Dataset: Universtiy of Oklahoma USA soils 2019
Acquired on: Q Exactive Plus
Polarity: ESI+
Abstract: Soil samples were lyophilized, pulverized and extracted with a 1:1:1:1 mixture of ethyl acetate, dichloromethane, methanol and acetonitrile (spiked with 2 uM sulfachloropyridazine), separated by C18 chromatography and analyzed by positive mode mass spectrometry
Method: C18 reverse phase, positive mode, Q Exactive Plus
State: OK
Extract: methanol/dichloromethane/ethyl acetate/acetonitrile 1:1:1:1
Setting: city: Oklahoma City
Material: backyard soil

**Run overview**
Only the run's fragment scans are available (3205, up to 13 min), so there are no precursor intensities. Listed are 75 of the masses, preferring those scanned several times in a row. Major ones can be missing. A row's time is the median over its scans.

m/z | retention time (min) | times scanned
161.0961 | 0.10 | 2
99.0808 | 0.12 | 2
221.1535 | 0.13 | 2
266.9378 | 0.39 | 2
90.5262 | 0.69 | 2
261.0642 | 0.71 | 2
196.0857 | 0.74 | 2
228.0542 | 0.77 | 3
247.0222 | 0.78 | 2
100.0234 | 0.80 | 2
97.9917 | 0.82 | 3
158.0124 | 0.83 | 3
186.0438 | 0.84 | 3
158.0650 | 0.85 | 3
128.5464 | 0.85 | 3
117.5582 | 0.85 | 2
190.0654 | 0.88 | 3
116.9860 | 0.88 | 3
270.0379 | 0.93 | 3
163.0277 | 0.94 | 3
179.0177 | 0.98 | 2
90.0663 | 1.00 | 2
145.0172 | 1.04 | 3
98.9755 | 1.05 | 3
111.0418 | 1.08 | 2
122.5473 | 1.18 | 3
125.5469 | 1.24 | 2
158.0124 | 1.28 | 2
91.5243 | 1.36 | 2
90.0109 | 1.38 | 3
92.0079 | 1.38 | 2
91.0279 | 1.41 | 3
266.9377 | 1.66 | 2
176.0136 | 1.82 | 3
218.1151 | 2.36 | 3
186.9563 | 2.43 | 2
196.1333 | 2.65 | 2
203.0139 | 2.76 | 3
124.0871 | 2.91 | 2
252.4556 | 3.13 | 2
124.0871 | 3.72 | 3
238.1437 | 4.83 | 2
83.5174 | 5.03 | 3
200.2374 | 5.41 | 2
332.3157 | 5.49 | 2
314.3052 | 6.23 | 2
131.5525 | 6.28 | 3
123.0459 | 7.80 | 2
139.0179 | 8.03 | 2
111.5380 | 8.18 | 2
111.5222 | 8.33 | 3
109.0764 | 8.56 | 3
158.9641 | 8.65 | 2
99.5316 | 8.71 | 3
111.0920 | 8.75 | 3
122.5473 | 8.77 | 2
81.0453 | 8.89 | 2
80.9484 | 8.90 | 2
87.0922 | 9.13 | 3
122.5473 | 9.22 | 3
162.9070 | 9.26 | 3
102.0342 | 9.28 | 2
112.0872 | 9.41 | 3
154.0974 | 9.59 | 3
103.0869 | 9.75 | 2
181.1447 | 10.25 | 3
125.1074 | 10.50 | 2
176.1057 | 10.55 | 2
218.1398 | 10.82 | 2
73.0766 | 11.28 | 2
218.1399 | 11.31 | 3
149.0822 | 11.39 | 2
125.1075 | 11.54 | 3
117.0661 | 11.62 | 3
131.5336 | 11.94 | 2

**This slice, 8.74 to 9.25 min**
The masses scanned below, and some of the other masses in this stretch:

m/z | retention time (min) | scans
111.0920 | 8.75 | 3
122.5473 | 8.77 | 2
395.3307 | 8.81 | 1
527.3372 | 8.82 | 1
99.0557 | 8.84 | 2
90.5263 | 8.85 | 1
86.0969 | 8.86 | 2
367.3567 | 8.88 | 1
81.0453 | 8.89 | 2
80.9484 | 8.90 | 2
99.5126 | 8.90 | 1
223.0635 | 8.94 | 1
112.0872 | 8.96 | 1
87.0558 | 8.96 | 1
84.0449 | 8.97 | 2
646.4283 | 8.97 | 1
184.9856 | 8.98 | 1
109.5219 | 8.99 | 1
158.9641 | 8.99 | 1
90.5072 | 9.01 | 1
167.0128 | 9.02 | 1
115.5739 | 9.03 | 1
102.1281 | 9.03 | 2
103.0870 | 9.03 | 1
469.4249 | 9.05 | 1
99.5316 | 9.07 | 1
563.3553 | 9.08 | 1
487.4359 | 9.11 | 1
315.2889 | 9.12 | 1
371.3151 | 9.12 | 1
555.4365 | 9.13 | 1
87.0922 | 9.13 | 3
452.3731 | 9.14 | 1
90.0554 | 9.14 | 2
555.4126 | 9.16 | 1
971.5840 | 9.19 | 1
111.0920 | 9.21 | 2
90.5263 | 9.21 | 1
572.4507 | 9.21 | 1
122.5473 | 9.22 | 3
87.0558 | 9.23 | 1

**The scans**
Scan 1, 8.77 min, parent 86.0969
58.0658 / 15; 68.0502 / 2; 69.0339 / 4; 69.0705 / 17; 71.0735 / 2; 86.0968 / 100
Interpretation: Ion C5H12N+, likely [M+H]+ of C5H11N; structure open.
Assigned peaks:
58.0658 C3H8N+ loss of C2H4
69.0705 C5H9+ loss of NH3
86.0968 C5H12N+ (precursor)
Possible structures for C5H11N [M+H]+ (probability):
Piperidine, C1CCNCC1, p=40%
3-methylbutan-1-imine, CC(C)CC=N, p=10%
2-methylbutan-1-imine, CCC(C)C=N, p=4%
none of these, p=46%

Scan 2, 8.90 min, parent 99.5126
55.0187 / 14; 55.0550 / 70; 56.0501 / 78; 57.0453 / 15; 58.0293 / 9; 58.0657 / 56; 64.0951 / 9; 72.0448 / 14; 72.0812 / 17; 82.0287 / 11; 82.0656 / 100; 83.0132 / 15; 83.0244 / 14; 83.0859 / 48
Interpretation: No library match. No formula scored well.

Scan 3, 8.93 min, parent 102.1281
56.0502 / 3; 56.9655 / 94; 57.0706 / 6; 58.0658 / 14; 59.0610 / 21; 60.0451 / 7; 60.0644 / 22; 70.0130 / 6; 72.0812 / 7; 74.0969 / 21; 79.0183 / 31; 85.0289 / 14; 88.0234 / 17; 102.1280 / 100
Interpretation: Best ion formula, uncertain: C6H16N+. Much of the strong signal is not assigned to this ion.

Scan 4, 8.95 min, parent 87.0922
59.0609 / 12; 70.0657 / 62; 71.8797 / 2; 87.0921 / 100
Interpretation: Ion C4H11N2+, likely [M+H]+ of C4H10N2; structure open.
Assigned peaks:
59.0609 C2H7N2+ loss of C2H4
70.0657 C4H8N+ loss of NH3
87.0921 C4H11N2+ (precursor)

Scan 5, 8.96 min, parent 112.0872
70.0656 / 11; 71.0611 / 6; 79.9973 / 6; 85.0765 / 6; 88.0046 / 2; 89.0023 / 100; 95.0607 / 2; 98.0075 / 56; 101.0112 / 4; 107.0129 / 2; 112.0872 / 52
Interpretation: Ion C5H10N3+, likely [M+H]+ of C5H9N3; structure open. Much of the strong signal is not assigned to this ion.

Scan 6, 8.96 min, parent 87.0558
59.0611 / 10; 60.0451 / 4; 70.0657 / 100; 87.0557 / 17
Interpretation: The ion is C3H7N2O+. A better scan would help confirm this.

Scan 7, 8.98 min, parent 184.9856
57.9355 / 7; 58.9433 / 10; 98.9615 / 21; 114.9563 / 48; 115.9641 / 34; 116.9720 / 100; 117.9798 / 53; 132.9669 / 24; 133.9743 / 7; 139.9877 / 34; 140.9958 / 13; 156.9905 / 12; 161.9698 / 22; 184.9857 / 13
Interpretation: Reads as inorganic or metal-containing ion.

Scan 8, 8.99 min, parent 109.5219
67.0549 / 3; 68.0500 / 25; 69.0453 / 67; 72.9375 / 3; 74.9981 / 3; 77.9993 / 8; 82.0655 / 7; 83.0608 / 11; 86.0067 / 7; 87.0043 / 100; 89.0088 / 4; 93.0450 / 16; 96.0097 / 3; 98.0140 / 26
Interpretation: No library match. No formula scored well.

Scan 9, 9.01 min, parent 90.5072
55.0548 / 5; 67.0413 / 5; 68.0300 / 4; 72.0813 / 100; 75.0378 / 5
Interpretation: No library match. No formula scored well.

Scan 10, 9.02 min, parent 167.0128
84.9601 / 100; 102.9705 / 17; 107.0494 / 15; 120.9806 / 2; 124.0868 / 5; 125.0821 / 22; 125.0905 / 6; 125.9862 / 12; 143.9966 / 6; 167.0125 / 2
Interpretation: Reads as inorganic or metal-containing ion.

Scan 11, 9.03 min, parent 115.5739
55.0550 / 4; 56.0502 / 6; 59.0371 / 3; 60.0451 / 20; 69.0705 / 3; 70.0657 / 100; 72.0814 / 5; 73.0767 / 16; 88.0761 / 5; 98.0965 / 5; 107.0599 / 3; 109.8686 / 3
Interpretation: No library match. No formula scored well.

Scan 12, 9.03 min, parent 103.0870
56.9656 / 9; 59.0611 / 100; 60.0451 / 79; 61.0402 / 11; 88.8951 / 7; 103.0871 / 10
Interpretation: Ion C4H11N2O+, likely [M+H]+ of C4H10N2O; structure open.
Assigned peaks:
59.0611 C2H7N2+ loss of C2H4O
60.0451 C2H6NO+ loss of C2H5N
103.0871 C4H11N2O+ (precursor)
Possible structures for C4H10N2O [M+H]+ (probability):
2,5-dimethyl-1,3,4-oxadiazolidine, CC1NNC(C)O1, p=9%
3,5-dimethyl-1,2,4-oxadiazolidine, CC1NOC(C)N1, p=3%
none of these, p=88%

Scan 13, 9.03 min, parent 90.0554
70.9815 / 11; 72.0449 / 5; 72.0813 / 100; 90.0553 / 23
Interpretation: The ion is C3H8NO2+. A better scan would help confirm this. Much of the strong signal is not assigned to this ion.

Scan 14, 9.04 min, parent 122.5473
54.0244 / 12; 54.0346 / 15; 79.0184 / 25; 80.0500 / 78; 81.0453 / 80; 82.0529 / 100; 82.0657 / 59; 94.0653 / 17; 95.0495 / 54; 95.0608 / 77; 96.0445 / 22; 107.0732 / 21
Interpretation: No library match. No formula scored well.

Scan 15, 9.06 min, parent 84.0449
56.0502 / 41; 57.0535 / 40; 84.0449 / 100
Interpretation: Ion C4H6NO+, likely [M+H]+ of C4H5NO; structure open. A better scan would help confirm this.
Assigned peaks:
56.0502 C3H6N+ loss of CO
84.0449 C4H6NO+ (precursor)

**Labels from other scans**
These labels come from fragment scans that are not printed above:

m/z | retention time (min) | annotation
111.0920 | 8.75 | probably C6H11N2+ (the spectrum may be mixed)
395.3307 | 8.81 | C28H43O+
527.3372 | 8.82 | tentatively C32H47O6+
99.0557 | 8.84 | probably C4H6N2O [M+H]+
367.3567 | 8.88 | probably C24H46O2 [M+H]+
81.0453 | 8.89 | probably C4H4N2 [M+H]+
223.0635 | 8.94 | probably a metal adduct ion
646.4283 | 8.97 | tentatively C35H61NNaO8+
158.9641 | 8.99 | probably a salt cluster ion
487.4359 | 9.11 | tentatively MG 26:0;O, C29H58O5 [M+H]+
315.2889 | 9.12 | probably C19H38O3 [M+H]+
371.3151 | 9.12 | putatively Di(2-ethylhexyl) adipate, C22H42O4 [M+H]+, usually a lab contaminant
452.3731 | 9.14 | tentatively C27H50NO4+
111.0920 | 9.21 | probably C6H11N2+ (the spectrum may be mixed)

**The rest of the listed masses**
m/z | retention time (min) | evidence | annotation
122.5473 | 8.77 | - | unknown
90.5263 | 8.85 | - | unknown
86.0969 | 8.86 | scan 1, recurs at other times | probably C5H11N [M+H]+ (perhaps background, or a peak's tail)
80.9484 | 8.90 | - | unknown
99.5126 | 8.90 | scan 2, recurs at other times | unknown (perhaps background, or a peak's tail)
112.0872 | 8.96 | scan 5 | probably C5H9N3 [M+H]+ (the spectrum may be mixed)
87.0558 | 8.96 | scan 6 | probably C3H7N2O+
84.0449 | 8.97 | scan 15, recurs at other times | probably C4H5NO [M+H]+ (perhaps background, or a peak's tail)
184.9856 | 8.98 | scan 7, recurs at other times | probably an inorganic or metal-containing ion (perhaps background, or a peak's tail)
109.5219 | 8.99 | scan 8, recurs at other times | unknown (perhaps background, or a peak's tail)
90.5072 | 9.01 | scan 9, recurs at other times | unknown (perhaps background, or a peak's tail)
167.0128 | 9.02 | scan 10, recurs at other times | probably an inorganic or metal-containing ion (perhaps background, or a peak's tail)
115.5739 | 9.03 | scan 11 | unknown
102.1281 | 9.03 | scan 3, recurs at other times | tentatively C6H16N+ (the spectrum may be mixed) (perhaps background, or a peak's tail)
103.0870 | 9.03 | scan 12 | probably C4H10N2O [M+H]+
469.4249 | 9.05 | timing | probably [M+H-H2O]+ of the molecule that gives 487.4359 (tentatively MG 26:0;O)
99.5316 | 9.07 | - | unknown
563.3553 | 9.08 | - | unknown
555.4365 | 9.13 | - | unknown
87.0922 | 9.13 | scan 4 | probably C4H10N2 [M+H]+
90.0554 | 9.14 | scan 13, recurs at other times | probably C3H8NO2+ (the spectrum may be mixed) (perhaps background, or a peak's tail)
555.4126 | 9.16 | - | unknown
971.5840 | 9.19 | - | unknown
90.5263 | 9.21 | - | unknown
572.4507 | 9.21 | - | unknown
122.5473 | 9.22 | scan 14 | unknown
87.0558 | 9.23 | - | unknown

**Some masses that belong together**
- At 9.11 min, 2 masses probably come from one molecule, tentatively MG 26:0;O (C29H58O5): 487.4359 [M+H]+ and 469.4249 [M+H-H2O]+.